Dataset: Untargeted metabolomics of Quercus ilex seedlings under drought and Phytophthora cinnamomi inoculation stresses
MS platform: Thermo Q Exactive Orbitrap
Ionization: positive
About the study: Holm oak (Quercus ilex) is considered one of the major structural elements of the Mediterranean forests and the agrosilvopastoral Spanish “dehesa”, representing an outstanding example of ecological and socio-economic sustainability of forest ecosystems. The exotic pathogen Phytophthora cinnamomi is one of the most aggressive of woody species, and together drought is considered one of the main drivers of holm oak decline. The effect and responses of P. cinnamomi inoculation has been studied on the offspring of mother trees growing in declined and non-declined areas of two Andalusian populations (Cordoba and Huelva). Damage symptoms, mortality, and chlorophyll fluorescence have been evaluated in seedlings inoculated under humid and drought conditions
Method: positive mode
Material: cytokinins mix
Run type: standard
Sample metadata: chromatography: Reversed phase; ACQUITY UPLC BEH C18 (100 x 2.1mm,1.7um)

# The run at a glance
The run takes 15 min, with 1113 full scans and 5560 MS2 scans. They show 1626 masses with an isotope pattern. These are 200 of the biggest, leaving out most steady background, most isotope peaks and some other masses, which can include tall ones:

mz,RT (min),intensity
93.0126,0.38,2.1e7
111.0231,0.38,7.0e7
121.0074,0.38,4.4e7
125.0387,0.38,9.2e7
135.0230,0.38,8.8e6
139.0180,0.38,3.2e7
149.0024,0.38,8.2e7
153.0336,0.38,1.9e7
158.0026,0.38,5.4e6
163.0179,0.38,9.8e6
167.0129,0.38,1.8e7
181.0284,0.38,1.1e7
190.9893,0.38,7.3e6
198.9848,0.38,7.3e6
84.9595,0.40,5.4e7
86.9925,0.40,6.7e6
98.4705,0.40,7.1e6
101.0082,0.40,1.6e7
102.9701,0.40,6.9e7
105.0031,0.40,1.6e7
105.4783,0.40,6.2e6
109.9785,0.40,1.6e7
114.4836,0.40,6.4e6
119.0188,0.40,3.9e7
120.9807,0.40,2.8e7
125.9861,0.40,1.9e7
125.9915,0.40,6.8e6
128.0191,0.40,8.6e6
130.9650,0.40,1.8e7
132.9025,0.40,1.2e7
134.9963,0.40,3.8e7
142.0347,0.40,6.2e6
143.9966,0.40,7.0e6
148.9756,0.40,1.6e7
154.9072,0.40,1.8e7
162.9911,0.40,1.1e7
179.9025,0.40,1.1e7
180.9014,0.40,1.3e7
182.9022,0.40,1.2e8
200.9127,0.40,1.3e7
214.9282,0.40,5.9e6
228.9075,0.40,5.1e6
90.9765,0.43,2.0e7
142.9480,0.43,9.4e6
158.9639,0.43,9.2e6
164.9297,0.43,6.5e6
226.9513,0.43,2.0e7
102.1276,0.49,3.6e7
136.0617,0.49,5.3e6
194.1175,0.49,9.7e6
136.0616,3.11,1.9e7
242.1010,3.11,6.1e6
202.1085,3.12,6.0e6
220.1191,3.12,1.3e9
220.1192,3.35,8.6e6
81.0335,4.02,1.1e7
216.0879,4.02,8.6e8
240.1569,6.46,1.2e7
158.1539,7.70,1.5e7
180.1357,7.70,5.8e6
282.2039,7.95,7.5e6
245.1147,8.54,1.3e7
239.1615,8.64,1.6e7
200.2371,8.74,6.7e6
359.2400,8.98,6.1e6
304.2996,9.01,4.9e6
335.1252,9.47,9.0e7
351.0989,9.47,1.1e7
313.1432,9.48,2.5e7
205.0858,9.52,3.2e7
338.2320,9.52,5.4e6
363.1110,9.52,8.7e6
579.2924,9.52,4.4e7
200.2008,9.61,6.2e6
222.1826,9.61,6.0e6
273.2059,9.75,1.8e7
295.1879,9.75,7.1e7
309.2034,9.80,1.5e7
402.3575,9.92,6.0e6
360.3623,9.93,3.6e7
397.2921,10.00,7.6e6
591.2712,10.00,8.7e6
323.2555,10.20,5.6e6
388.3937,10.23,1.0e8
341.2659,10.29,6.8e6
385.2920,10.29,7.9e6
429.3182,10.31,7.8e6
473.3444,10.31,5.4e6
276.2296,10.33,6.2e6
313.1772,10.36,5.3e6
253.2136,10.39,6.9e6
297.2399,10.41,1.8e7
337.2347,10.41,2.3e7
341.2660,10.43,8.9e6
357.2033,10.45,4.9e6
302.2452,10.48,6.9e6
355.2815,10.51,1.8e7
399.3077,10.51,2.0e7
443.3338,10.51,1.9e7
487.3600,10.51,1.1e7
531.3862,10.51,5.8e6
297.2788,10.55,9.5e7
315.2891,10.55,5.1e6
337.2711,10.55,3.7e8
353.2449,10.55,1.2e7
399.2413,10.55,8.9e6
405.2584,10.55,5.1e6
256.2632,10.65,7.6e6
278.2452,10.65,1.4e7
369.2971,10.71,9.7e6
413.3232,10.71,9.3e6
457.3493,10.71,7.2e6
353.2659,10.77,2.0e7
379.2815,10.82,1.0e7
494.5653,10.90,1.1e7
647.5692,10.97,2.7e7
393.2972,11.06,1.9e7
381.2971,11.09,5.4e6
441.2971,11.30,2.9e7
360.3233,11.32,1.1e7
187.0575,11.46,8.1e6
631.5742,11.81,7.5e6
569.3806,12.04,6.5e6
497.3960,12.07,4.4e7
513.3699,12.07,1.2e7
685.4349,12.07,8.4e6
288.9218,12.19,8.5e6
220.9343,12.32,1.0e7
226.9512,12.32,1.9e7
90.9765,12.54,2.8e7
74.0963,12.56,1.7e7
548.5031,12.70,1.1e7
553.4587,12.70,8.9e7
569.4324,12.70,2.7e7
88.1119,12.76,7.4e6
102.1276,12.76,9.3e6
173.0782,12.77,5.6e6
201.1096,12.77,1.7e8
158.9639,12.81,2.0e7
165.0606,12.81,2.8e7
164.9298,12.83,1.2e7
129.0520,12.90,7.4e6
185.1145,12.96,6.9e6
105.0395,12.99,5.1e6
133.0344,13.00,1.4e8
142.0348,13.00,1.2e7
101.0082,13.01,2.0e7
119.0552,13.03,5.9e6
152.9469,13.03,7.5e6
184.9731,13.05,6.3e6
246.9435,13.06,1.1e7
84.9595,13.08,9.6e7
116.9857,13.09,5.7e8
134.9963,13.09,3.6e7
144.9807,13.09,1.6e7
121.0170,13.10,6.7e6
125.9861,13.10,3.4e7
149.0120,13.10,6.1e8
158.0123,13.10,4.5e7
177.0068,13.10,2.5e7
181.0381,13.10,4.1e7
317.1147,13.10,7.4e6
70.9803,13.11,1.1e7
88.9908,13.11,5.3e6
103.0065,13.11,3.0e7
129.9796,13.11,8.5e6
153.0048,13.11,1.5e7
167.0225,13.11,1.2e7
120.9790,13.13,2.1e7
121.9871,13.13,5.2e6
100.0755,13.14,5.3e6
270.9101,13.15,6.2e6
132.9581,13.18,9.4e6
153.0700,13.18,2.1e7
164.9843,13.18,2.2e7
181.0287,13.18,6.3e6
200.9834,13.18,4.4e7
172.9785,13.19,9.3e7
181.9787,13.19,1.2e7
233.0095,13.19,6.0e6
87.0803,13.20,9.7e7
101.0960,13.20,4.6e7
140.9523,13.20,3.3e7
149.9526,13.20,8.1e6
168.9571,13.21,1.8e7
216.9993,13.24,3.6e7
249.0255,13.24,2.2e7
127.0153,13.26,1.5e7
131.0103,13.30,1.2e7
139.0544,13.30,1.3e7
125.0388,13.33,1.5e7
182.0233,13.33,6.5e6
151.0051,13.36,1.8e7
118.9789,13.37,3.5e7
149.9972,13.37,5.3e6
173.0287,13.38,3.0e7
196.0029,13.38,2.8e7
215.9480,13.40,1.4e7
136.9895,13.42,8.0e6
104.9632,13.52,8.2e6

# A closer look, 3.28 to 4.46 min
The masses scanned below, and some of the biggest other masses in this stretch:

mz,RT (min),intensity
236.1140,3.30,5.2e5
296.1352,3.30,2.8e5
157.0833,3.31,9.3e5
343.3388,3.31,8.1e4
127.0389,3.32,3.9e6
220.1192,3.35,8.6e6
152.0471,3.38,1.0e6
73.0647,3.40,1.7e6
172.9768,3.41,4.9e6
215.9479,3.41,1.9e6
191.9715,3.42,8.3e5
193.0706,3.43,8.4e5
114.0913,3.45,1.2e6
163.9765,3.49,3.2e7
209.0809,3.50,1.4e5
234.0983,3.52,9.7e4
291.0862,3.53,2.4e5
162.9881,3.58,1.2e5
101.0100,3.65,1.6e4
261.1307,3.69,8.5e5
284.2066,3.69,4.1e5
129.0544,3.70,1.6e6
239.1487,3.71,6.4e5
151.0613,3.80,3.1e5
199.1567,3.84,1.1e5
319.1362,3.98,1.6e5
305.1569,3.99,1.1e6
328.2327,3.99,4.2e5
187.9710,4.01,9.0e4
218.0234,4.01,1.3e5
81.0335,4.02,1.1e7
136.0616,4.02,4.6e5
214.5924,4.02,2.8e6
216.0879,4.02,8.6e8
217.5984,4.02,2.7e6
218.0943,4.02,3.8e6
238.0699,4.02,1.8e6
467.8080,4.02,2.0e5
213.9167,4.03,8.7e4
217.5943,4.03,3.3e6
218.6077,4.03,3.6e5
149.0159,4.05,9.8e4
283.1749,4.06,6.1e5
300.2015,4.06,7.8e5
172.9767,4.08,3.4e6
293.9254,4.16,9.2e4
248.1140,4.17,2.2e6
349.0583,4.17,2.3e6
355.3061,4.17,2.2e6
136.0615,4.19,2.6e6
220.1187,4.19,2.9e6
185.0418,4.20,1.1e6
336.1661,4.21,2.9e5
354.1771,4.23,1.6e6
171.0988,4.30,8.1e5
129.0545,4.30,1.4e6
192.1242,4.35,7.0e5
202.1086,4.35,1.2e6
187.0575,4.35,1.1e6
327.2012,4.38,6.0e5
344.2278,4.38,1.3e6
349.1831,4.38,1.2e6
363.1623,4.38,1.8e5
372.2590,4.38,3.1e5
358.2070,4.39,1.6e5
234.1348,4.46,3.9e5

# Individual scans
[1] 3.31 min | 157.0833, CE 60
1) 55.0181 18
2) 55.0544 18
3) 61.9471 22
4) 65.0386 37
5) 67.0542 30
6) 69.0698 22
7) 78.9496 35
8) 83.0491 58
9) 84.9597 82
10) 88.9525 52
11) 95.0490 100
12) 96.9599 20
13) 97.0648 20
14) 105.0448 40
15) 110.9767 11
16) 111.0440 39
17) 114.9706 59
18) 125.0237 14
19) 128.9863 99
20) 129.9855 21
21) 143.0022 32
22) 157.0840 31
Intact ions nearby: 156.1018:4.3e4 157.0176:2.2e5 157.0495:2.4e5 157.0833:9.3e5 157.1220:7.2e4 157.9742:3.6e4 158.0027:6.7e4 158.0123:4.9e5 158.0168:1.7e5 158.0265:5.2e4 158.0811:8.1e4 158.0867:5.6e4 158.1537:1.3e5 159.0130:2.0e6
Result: No annotation.

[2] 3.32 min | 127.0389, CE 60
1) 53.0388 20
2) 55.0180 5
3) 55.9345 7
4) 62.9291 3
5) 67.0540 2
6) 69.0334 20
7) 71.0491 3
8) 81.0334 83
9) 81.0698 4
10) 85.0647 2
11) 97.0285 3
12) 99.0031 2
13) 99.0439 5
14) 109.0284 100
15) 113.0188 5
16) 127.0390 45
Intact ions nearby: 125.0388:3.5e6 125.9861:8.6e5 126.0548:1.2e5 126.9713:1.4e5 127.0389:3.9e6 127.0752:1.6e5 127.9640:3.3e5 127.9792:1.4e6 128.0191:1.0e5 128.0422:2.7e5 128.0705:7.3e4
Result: The ion is C6H7O3+. Likely class: Organooxygen compounds.

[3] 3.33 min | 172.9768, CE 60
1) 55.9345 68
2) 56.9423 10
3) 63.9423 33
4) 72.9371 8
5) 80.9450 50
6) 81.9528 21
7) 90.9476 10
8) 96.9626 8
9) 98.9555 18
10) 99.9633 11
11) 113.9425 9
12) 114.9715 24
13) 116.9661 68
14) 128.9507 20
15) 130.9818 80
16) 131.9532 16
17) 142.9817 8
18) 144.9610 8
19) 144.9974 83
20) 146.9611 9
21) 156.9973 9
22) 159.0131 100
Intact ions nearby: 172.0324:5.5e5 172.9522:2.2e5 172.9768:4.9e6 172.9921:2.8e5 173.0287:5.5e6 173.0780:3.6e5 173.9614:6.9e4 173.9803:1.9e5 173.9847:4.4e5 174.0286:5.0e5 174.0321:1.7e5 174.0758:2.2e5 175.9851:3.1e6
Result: Reads as inorganic or metal-containing ion. The spectrum may be mixed.

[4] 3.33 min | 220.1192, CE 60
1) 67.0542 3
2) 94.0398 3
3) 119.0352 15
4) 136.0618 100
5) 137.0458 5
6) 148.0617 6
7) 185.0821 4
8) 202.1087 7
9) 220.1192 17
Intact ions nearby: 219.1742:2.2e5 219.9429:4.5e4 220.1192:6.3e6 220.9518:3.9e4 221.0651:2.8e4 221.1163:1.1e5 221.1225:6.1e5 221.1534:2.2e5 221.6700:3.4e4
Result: [M+H]+ of Zeatin (C10H13N5O); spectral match. CC(=CCNc1ncnc2[nH]cnc12)CO The isomer Nc1ncnc2c1ncn2C1CCC(O)C1 fits about as well. Belongs to Imidazopyrimidines.

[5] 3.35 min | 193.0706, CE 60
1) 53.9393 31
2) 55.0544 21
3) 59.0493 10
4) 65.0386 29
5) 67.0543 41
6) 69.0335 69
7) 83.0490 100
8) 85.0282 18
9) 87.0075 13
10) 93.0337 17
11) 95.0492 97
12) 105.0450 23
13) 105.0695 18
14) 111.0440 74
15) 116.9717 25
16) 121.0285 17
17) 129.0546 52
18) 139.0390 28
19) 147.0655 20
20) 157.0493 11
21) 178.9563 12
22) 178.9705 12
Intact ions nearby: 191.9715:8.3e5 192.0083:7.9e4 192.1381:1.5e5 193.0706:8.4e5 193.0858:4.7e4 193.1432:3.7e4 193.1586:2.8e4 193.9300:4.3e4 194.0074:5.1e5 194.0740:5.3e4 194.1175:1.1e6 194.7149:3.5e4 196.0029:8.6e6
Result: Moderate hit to Quinic acid, C1C(O)C(O)C(O)CC1(O)C(=O)O; C7H12O6 as [M+H]+. The formula is firmer than the structure. (Organic oxygen compounds / Organooxygen compounds)

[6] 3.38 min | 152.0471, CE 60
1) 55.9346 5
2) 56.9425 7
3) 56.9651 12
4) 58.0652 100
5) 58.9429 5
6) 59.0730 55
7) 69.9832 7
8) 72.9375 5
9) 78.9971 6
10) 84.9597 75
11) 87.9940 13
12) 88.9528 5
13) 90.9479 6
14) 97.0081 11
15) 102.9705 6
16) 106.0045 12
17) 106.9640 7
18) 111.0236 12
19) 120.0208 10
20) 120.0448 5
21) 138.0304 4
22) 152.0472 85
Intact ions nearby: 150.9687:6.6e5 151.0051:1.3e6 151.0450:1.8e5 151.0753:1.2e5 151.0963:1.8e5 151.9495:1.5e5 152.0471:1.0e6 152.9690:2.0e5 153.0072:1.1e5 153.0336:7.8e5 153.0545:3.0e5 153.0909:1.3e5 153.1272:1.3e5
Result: The ion is C6H11KNO+. Another ion of the same compound would help confirm this.

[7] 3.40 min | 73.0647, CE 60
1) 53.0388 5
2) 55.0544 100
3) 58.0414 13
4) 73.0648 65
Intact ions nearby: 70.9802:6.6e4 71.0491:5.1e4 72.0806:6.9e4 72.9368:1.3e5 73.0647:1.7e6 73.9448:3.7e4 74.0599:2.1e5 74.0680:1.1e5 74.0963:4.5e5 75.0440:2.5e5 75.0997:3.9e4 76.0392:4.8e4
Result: Neutral losses: H2O to 55.0544. Ion C4H9O+, likely [M+H]+ of C4H8O; structure open. Likely class: Organooxygen compounds.
Possible structures for C4H8O [M+H]+ (probability): Butanone, CCC(C)=O 30%; 2-methylpropanal, CC(C)C=O 11%; none of these 59%

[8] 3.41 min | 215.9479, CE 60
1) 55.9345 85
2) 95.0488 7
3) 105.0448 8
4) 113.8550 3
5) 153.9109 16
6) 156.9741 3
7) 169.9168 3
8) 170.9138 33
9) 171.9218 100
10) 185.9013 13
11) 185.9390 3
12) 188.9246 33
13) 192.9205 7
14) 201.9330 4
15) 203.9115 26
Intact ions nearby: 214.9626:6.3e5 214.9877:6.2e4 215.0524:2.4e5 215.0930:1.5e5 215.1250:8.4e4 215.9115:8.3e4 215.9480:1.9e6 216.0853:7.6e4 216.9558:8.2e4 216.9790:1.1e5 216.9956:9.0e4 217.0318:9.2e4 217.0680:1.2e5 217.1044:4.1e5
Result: Reads as inorganic or metal-containing ion.

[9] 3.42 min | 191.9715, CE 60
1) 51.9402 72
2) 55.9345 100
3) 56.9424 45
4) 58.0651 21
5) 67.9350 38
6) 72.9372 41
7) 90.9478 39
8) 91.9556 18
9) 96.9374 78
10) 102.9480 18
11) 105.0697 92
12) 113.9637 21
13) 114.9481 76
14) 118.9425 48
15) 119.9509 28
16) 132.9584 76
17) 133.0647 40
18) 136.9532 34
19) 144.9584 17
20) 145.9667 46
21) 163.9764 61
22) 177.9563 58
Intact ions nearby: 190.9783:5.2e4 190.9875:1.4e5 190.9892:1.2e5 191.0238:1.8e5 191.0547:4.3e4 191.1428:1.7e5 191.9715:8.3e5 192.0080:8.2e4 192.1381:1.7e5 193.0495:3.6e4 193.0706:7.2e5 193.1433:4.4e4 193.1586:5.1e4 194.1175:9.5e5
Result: Reads as inorganic or metal-containing ion.

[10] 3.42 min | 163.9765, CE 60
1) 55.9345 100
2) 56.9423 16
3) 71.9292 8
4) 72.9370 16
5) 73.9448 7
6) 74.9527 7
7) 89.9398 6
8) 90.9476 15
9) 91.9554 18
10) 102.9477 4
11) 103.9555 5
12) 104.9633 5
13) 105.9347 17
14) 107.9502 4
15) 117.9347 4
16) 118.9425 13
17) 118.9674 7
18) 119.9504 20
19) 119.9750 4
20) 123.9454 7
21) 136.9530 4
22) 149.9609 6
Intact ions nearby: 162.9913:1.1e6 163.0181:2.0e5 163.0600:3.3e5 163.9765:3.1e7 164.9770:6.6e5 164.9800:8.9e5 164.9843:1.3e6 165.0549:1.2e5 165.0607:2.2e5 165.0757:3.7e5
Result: Reads as inorganic or metal-containing ion.

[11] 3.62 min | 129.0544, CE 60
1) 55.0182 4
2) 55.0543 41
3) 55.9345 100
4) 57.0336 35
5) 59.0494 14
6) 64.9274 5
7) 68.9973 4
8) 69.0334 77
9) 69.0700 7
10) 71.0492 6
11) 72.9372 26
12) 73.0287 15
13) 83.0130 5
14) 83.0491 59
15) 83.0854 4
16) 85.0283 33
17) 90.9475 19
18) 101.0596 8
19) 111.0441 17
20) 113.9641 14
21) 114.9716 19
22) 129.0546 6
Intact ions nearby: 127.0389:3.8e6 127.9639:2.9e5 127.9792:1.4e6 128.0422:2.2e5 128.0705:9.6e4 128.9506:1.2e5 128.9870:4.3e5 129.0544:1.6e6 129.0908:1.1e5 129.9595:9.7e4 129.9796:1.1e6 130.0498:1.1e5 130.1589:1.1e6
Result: Neutral losses: H2O to 111.0441, CH2O2 to 83.0491, C2H4O2 to 69.0334, C2H2O3 to 55.0543. The ion is C6H9O3+.

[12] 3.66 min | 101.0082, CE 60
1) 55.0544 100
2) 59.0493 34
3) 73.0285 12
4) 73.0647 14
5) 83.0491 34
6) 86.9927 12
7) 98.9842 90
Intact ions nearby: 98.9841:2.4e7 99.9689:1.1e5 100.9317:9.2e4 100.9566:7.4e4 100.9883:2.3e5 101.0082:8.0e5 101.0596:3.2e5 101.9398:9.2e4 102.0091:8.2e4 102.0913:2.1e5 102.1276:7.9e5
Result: Unassigned. The spectrum may be mixed.

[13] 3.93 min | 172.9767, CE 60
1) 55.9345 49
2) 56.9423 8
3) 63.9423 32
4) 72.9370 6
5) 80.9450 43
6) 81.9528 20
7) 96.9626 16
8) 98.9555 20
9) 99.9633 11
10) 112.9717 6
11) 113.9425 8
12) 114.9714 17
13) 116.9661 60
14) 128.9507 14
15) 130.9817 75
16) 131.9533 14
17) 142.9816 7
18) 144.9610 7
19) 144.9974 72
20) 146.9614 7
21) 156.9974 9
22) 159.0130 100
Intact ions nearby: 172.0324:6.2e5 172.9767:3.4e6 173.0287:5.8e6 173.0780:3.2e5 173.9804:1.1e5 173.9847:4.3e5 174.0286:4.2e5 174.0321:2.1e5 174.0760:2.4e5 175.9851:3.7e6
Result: Reads as inorganic or metal-containing ion. The spectrum may be mixed.

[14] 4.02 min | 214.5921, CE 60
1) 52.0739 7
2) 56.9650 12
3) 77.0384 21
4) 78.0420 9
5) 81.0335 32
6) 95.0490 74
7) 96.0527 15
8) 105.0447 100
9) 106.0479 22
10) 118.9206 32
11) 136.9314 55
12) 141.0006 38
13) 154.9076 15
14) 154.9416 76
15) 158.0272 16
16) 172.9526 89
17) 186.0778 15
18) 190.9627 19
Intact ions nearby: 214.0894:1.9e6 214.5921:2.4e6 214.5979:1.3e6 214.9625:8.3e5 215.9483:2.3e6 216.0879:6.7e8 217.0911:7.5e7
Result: Unknown.

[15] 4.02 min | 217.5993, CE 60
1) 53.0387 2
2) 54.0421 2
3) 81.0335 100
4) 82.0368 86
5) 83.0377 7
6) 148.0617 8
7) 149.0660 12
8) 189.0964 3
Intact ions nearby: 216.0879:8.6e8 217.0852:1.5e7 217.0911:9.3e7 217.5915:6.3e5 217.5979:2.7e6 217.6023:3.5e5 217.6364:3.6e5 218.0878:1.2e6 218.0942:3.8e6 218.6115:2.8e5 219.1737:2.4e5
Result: Unassigned.

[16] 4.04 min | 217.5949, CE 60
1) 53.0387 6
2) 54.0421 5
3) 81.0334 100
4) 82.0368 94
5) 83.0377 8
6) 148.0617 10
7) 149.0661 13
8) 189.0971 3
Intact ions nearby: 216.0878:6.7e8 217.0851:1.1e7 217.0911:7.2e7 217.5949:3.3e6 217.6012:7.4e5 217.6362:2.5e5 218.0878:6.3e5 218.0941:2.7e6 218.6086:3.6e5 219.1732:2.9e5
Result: Unknown.

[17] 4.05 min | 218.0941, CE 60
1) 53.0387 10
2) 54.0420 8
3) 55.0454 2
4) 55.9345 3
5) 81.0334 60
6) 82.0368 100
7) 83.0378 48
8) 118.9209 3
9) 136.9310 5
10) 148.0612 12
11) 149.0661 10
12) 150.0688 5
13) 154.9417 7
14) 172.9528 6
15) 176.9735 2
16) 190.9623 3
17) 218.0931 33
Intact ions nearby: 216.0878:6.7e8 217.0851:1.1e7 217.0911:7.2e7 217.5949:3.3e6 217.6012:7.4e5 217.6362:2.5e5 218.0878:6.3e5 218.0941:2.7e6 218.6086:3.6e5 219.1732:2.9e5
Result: Unassigned.

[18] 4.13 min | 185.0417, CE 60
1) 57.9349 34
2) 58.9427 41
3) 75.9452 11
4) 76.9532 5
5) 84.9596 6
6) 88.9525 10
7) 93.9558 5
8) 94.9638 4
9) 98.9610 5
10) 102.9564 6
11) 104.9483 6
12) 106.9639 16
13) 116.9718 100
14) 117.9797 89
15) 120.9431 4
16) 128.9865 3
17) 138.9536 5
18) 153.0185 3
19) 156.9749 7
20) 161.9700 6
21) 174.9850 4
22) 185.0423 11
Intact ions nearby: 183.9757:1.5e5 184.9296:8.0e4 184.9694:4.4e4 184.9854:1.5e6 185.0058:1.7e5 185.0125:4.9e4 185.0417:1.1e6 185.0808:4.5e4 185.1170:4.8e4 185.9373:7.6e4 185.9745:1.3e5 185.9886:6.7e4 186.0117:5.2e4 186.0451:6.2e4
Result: Best ion formula, uncertain: C6H10NaO5+. The call may need more than this one scan. Much of the strong signal is not assigned to this ion. The spectrum may be mixed.

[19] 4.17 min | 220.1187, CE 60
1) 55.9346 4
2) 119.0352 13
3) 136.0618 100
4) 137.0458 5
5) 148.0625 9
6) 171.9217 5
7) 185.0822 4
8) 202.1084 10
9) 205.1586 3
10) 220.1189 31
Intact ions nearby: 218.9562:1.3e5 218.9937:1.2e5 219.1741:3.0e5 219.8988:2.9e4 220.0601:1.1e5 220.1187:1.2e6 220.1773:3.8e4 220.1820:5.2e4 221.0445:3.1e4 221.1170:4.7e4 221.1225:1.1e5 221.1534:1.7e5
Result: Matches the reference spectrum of Zeatin. Formula C10H13N5O, ion [M+H]+, structure c1(NCC=C(C)CO)ncnc2[nH]cnc12. Ambiguous: Nc1ncnc2c1ncn2C1CCC(O)C1 fits too. Class: Imidazopyrimidines.

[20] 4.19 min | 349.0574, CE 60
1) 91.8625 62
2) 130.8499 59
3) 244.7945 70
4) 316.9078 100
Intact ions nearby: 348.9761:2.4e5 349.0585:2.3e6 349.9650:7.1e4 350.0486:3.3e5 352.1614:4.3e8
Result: Reads as inorganic or metal-containing ion.

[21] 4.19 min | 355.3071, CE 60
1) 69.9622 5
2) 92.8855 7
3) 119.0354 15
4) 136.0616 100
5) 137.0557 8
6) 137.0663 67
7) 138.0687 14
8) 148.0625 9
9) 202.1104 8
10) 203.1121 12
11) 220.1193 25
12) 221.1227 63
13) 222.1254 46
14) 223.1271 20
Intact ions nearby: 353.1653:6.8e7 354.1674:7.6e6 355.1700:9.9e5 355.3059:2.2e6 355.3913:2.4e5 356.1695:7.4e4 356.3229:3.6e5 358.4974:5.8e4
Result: No annotation.

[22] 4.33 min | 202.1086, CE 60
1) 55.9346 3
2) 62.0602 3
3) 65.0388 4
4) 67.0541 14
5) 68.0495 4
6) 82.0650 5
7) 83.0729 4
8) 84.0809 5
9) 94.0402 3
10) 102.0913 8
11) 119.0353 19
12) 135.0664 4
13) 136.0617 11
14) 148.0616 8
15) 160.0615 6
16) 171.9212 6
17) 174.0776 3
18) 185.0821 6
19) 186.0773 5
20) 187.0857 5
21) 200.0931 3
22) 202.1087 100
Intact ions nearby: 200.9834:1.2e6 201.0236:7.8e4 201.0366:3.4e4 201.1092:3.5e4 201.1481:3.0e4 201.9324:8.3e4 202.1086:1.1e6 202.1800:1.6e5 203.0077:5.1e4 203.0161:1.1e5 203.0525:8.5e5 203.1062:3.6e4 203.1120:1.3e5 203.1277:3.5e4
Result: The ion is C10H12N5+. Likely class: Imidazopyrimidines.

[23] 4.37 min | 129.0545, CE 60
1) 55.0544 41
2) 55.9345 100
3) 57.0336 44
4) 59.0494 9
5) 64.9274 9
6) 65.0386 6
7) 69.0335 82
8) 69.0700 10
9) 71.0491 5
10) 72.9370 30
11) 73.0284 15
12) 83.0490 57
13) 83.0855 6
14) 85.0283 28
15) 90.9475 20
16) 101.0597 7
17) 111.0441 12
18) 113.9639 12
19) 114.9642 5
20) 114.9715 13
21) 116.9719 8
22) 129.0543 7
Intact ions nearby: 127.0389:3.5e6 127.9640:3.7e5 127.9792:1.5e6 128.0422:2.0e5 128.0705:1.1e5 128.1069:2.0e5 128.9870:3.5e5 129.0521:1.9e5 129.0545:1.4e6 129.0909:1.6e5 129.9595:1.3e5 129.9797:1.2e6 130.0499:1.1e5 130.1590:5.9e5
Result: Neutral losses: H2O to 111.0441, CH2O2 to 83.0490, C2H4O2 to 69.0335, C2H2O3 to 55.0544. The ion is C6H9O3+.

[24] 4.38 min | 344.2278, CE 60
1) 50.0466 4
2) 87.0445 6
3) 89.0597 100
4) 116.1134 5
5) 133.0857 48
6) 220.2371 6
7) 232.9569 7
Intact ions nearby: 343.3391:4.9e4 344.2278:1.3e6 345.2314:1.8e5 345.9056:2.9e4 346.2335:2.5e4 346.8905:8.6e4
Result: heptaethylene glycol, OCCOCCOCCOCCOCCOCCOCCO; C14H30O8, [M+NH4]+. No standard was run. Likely class: Organooxygen compounds.
Possible structures for C14H30O8 [M+NH4]+ (probability): heptaethylene glycol, OCCOCCOCCOCCOCCOCCOCCO 92%; none of these 8%

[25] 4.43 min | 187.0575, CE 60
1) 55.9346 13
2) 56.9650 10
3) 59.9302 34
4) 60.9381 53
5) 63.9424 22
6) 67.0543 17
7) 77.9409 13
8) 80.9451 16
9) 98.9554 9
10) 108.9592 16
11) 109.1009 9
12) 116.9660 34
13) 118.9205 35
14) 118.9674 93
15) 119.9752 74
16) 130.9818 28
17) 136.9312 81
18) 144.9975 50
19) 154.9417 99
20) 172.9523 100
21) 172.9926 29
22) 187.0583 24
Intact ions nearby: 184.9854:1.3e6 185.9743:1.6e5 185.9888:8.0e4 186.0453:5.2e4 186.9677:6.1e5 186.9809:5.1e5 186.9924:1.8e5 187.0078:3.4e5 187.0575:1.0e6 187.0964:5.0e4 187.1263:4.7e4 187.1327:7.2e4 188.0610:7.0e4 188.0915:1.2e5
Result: Reads as inorganic or metal-containing ion. The spectrum may be mixed.

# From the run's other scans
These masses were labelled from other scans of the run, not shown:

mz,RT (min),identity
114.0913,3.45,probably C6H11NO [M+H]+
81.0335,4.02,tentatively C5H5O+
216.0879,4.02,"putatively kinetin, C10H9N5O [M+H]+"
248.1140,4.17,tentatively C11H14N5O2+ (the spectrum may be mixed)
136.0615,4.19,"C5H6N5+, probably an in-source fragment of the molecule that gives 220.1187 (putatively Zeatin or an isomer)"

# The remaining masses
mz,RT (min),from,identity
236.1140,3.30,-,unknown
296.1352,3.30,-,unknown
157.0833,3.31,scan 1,unknown
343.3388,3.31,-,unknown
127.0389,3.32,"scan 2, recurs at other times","C6H7O3+ (perhaps background, or a peak's tail)"
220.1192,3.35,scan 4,"putatively Zeatin or an isomer, C10H13N5O [M+H]+"
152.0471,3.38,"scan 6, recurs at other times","probably C6H11KNO+ (perhaps background, or a peak's tail)"
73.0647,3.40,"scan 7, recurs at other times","probably C4H8O [M+H]+ (perhaps background, or a peak's tail)"
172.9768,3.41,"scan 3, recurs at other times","probably an inorganic or metal-containing ion (perhaps background, or a peak's tail)"
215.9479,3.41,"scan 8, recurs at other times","probably an inorganic or metal-containing ion (perhaps background, or a peak's tail)"
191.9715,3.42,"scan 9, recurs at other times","probably an inorganic or metal-containing ion (perhaps background, or a peak's tail)"
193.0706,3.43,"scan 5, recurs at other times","tentatively Quinic acid or an isomer, C7H12O6 [M+H]+ (perhaps background, or a peak's tail)"
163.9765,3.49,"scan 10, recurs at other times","probably an inorganic or metal-containing ion (perhaps background, or a peak's tail)"
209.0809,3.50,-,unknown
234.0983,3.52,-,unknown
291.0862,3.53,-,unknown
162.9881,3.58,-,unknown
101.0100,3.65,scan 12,unknown
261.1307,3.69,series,"probably an ethoxylated polymer, one of a series 44.026 Da apart in neutral mass"
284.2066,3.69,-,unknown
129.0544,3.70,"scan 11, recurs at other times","C6H9O3+ (perhaps background, or a peak's tail)"
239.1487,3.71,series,"probably an ethoxylated polymer, one of a series 44.026 Da apart in neutral mass"
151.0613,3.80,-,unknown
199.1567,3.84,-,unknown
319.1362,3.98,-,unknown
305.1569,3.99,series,"probably an ethoxylated polymer, one of a series 44.026 Da apart in neutral mass"
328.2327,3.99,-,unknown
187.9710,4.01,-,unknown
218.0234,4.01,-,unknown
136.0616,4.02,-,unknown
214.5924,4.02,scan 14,unknown
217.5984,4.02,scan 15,unknown
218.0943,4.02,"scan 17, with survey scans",probably an isotope peak of 216.0879
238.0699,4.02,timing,probably [M+Na]+ of the molecule that gives 216.0879 (putatively kinetin)
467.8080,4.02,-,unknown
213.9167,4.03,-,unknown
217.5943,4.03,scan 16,unknown
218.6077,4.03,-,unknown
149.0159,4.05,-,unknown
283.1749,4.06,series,"probably an ethoxylated polymer, one of a series 44.026 Da apart in neutral mass"
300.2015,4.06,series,"probably an ethoxylated polymer, one of a series 44.026 Da apart in neutral mass"
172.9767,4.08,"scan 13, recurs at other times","probably an inorganic or metal-containing ion (perhaps background, or a peak's tail)"
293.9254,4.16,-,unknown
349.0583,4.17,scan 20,probably an inorganic or metal-containing ion
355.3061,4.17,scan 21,unknown
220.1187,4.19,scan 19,"putatively Zeatin or an isomer, C10H13N5O [M+H]+"
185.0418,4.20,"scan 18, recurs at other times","tentatively C6H10NaO5+ (the spectrum may be mixed) (perhaps background, or a peak's tail)"
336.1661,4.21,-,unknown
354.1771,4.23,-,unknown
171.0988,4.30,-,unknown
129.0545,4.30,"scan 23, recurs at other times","C6H9O3+ (perhaps background, or a peak's tail)"
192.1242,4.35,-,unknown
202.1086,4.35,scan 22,C10H12N5+
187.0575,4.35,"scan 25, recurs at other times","probably an inorganic or metal-containing ion (perhaps background, or a peak's tail)"
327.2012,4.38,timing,"probably [M+H]+ of the molecule that gives 344.2278 (heptaethylene glycol), usually a lab contaminant"
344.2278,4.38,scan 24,"heptaethylene glycol, C14H30O8 [M+NH4]+, usually a lab contaminant"
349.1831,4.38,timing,"probably [M+Na]+ of the molecule that gives 344.2278 (heptaethylene glycol), usually a lab contaminant"
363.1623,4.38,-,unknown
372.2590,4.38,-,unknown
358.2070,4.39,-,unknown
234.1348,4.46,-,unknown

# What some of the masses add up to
- At 4.02 min, 2 masses probably come from one molecule, putatively kinetin (C10H9N5O): 216.0879 [M+H]+ and 238.0699 [M+Na]+.
- At 4.19 min, 2 masses probably come from one molecule, putatively Zeatin or an isomer (C10H13N5O): 220.1187 [M+H]+ and 136.0615 fragment.
- At 4.38 min, 3 masses probably come from one molecule, heptaethylene glycol (C14H30O8), usually a lab contaminant: 344.2278 [M+NH4]+, 327.2012 [M+H]+ and 349.1831 [M+Na]+.